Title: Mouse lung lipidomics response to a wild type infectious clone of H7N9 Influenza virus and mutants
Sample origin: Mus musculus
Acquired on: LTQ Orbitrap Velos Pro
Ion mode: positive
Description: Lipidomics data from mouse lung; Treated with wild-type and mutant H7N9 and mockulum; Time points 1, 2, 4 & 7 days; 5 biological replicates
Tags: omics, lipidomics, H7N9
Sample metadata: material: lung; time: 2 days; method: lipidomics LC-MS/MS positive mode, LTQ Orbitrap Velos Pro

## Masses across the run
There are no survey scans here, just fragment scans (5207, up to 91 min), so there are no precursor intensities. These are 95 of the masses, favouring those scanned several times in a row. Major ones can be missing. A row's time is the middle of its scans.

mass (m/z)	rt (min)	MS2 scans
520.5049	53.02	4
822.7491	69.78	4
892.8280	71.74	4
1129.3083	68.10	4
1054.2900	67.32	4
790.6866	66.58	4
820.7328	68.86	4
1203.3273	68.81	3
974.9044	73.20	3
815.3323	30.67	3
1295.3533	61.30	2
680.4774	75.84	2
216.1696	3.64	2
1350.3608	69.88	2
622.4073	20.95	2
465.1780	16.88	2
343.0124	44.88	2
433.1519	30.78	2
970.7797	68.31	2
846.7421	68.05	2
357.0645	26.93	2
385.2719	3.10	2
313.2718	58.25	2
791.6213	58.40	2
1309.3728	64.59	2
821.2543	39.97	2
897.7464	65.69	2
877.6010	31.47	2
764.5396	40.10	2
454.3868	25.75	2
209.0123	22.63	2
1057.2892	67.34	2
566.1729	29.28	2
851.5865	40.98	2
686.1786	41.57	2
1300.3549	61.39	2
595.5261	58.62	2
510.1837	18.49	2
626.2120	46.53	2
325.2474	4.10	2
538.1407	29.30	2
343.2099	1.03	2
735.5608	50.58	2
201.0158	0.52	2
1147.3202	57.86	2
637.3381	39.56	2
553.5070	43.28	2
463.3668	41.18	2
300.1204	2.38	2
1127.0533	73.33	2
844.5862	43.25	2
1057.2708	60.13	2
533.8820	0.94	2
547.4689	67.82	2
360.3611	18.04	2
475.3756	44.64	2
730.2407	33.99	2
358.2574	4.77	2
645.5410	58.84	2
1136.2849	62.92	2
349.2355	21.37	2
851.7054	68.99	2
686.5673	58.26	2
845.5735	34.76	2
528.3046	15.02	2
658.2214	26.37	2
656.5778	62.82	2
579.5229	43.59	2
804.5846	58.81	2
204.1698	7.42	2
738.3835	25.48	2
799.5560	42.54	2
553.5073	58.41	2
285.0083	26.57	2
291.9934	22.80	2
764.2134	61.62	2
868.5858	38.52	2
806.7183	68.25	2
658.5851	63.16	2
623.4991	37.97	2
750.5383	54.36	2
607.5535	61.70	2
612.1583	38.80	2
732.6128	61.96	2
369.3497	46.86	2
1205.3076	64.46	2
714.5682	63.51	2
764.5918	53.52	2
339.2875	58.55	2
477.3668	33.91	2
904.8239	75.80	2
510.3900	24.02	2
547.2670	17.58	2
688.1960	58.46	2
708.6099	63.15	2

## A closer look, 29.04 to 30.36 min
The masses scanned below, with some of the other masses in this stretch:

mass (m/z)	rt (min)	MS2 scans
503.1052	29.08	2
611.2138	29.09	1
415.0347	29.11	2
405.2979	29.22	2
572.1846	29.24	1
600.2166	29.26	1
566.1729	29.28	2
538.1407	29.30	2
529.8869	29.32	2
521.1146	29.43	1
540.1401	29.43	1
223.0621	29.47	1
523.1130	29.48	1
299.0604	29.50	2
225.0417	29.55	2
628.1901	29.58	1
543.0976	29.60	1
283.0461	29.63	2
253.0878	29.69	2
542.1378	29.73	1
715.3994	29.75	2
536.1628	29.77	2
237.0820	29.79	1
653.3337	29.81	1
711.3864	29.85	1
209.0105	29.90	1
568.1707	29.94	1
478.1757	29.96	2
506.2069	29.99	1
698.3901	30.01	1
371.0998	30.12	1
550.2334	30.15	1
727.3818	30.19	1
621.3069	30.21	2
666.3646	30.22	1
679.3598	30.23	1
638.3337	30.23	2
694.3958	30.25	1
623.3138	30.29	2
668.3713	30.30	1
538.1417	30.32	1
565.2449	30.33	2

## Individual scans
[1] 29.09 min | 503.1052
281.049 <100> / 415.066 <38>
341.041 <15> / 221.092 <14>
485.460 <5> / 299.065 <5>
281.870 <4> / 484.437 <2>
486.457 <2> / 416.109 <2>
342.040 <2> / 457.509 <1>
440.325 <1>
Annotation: Reads as siloxane background ion. Estimated probability 0.95.

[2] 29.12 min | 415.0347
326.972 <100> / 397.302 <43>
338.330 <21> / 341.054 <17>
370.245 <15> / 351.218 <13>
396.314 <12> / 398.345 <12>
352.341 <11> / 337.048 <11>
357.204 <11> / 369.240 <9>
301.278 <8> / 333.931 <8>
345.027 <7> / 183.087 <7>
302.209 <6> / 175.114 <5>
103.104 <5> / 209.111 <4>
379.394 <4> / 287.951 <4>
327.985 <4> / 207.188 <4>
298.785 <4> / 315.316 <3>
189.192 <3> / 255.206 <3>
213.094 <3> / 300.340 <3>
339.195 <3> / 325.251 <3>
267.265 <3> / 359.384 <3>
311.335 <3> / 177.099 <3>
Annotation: Reads as inorganic or metal-containing ion. This scan alone may not settle the call. Estimated probability 0.78.

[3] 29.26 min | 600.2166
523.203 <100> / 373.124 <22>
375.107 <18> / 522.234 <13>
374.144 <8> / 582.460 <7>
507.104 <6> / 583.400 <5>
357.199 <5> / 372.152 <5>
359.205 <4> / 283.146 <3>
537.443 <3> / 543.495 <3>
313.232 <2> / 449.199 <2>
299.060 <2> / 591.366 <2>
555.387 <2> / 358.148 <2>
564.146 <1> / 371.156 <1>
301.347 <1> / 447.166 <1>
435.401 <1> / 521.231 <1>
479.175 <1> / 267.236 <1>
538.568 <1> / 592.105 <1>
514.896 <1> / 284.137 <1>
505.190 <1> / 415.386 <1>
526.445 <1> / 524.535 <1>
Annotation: Formula candidates: C27H39NO12P+, score 0.09.

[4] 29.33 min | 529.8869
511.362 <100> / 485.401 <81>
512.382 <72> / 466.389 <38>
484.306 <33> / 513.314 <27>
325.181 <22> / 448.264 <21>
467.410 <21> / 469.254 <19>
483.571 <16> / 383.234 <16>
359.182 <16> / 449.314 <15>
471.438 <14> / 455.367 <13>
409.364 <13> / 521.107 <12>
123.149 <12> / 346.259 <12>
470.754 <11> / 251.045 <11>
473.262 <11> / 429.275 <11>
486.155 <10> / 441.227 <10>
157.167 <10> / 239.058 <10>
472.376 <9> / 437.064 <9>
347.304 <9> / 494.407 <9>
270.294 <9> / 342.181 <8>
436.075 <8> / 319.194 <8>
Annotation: Reads as inorganic or metal-containing ion. This scan alone may not settle the call. Estimated probability 0.78.

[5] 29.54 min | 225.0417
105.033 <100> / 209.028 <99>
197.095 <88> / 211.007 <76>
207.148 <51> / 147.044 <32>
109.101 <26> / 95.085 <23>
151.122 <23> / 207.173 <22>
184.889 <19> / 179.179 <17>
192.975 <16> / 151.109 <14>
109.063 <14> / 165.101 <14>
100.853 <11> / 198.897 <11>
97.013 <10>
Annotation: No confident match or formula.

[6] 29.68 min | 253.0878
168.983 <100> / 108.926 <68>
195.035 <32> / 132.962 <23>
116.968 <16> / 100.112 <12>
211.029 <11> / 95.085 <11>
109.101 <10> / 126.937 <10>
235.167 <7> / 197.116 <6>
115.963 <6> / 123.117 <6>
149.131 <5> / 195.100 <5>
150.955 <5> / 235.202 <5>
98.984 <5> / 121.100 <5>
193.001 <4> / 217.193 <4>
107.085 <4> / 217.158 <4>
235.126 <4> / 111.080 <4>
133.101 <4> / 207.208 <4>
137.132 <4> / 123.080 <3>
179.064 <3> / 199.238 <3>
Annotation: Fragments with one fitting formula: 149.131 C11H17+, 123.117 C9H15+, 109.101 C8H13+, 95.085 C7H11+.

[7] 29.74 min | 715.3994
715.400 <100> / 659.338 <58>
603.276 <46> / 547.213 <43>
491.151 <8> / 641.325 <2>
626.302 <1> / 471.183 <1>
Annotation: Formula candidates: C38H60NaO11+, score 0.45. Precursor loses C4H8 to 659.338.

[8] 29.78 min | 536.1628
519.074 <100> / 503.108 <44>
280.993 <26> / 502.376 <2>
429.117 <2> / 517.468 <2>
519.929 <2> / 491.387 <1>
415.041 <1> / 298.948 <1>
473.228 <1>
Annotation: Reads as siloxane background ion. This scan alone may not settle the call. Estimated probability 0.93.

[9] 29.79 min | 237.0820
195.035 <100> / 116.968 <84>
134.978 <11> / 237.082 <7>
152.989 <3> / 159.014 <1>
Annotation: Reads as inorganic or metal-containing ion. Estimated probability 0.93.

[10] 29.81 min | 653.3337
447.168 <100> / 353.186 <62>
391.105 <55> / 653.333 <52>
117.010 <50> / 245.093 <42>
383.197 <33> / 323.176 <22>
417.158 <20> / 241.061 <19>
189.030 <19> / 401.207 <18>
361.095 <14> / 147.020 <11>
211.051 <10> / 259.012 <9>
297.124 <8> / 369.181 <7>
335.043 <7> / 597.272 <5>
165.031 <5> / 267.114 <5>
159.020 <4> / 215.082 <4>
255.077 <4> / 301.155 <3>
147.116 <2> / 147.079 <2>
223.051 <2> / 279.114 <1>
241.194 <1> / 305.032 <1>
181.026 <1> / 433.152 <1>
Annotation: Tentative composition C34H55O8P2+. Estimated probability 0.57.
Peak formulas, by exact mass: m/z 147.020 C5H8O3P+; m/z 159.020 C6H8O3P+; m/z 165.031 C5H10O4P+; m/z 189.030 C7H10O4P+; m/z 211.051 C10H12O3P+; m/z 215.082 C10H16O3P+; m/z 241.061 C11H14O4P+; m/z 245.093 C11H18O4P+; m/z 259.012 C6H13O7P2+; m/z 267.114 C14H20O3P+; m/z 297.124 C15H22O4P+; m/z 323.176 C18H28O3P+; m/z 335.043 C12H17O7P2+; m/z 353.186 C19H30O4P+; m/z 361.095 C15H23O6P2+; m/z 369.181 C19H30O5P+; m/z 383.197 C20H32O5P+; m/z 391.105 C16H25O7P2+; m/z 417.158 C19H31O6P2+; m/z 447.168 C20H33O7P2+; m/z 597.272 C30H47O8P2+ loss of C4H8; m/z 653.333 C34H55O8P2+ (precursor)

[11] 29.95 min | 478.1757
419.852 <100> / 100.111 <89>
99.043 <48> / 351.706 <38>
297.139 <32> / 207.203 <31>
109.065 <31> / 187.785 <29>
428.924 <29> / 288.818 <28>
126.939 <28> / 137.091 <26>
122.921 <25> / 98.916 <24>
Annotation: Fragments with one fitting formula: 109.065 C7H9O+, 100.111 C6H14N+.

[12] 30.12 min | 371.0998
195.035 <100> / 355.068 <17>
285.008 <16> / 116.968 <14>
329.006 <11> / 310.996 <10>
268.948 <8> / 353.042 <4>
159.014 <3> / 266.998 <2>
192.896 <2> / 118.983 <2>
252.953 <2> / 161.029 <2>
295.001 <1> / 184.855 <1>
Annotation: Reads as siloxane background ion. This scan alone may not settle the call. Estimated probability 0.93.

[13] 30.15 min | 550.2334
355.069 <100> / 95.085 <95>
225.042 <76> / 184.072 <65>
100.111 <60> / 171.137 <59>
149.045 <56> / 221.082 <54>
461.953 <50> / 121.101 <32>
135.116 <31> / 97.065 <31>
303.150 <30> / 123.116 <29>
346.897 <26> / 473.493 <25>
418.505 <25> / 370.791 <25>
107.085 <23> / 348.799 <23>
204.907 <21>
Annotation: Fragments with one fitting formula: 135.116 C10H15+, 123.116 C9H15+, 121.101 C9H13+, 107.085 C8H11+, 100.111 C6H14N+, 97.065 C6H9O+, 95.085 C7H11+.

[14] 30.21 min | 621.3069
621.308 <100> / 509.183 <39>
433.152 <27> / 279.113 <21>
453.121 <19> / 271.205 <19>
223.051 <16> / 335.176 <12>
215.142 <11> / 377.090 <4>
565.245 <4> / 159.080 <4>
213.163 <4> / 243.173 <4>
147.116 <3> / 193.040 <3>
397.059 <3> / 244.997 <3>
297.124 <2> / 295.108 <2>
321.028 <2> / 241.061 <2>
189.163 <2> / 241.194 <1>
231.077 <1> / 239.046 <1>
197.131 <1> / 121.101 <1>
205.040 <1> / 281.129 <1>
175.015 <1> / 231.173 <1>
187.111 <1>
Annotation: C33H51O7P2+; most likely C33H50O7P2 as [M+H]+. No structure assigned. Estimated probability 0.96. Class: Benzene and substituted derivatives.
Peak formulas, by exact mass: m/z 147.116 C11H15+; m/z 159.080 C11H11O+; m/z 189.163 C14H21+; m/z 213.163 C16H21+; m/z 215.142 C15H19O+; m/z 223.051 C11H12O3P+; m/z 241.061 C11H14O4P+; m/z 243.173 C17H23O+; m/z 244.997 C5H11O7P2+; m/z 271.205 C19H27O+; m/z 279.113 C15H20O3P+; m/z 295.108 C15H20O4P+; m/z 297.124 C15H22O4P+; m/z 321.028 C11H15O7P2+; m/z 335.176 C19H28O3P+; m/z 377.090 C15H23O7P2+; m/z 397.059 C17H19O7P2+; m/z 433.152 C19H31O7P2+; m/z 453.121 C21H27O7P2+; m/z 509.183 C25H35O7P2+; m/z 565.245 C29H43O7P2+ loss of C4H8; m/z 621.308 C33H51O7P2+ (precursor)

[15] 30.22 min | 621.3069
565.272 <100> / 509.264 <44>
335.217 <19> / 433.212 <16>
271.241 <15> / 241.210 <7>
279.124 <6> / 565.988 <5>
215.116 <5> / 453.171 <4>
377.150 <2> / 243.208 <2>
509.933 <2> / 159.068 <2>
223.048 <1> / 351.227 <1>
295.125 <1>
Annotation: Composition C33H51O7P2+; not identified further. This scan alone may not settle the call. Some main peaks are unassigned, so the spectrum may be mixed.

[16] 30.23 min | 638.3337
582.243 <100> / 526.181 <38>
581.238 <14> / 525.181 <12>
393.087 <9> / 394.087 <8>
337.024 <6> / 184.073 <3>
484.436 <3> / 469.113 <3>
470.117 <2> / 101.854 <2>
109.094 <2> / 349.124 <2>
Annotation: Tentative composition C33H54NO7P2+. This ion alone may not settle the call. Some main peaks are unassigned, so the spectrum may be mixed.

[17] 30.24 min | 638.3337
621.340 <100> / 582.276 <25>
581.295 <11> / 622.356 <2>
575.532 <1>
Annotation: Tentative composition C33H54NO7P2+. This ion alone may not settle the call.

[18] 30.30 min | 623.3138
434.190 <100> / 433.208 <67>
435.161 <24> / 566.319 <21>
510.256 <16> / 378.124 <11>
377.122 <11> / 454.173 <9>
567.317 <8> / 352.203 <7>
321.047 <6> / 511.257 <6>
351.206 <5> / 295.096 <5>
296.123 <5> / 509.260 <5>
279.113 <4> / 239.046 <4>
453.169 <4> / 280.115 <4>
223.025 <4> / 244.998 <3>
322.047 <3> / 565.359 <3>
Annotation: Tentative composition C33H51O7P2+. The selected precursor is its M+2 isotope peak.

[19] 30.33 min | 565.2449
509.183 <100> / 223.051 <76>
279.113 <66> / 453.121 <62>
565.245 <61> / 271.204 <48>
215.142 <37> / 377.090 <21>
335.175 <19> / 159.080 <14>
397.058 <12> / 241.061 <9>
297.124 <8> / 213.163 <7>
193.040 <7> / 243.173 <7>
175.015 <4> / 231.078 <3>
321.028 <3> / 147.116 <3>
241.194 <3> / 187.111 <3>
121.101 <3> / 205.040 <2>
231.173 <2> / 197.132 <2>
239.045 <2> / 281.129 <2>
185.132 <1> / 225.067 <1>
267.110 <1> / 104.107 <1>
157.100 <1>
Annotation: Tentative composition C29H43O7P2+. Estimated probability 0.58.
Peak formulas, by exact mass: m/z 159.080 C11H11O+; m/z 175.015 C6H8O4P+; m/z 213.163 C16H21+; m/z 215.142 C15H19O+; m/z 223.051 C11H12O3P+; m/z 241.061 C11H14O4P+; m/z 243.173 C17H23O+; m/z 271.204 C19H27O+; m/z 279.113 C15H20O3P+; m/z 297.124 C15H22O4P+; m/z 377.090 C15H23O7P2+; m/z 397.058 C17H19O7P2+; m/z 453.121 C21H27O7P2+; m/z 509.183 C25H35O7P2+ loss of C4H8; m/z 565.245 C29H43O7P2+ (precursor)

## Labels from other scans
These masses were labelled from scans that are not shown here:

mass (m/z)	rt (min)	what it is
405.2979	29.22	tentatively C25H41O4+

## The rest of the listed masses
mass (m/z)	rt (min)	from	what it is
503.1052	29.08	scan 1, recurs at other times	probably a siloxane background ion (perhaps background, or a peak's tail)
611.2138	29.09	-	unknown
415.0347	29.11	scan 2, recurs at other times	probably an inorganic or metal-containing ion (perhaps background, or a peak's tail)
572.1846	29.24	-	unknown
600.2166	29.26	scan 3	unknown
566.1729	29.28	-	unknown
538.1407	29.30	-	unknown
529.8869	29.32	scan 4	probably an inorganic or metal-containing ion
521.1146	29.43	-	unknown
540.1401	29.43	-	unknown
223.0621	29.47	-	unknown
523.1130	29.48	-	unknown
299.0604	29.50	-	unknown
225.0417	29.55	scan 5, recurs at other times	unknown (perhaps background, or a peak's tail)
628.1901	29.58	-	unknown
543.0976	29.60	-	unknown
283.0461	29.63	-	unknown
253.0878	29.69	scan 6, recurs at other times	unknown (perhaps background, or a peak's tail)
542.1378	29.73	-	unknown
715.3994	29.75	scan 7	unknown
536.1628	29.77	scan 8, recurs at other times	probably a siloxane background ion (perhaps background, or a peak's tail)
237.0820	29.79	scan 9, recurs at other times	probably an inorganic or metal-containing ion (perhaps background, or a peak's tail)
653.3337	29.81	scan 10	tentatively C34H55O8P2+
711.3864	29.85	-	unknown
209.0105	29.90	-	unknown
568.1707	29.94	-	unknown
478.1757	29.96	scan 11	unknown
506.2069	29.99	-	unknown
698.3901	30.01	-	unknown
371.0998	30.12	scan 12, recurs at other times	probably a siloxane background ion (perhaps background, or a peak's tail)
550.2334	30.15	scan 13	unknown
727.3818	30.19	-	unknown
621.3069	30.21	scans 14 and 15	probably C33H50O7P2 [M+H]+
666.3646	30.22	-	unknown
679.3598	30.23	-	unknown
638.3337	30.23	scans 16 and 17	tentatively C33H54NO7P2+ (the spectrum may be mixed)
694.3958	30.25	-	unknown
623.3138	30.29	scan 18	perhaps an isotope peak of C33H51O7P2+
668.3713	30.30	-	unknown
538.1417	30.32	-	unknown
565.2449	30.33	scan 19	tentatively C29H43O7P2+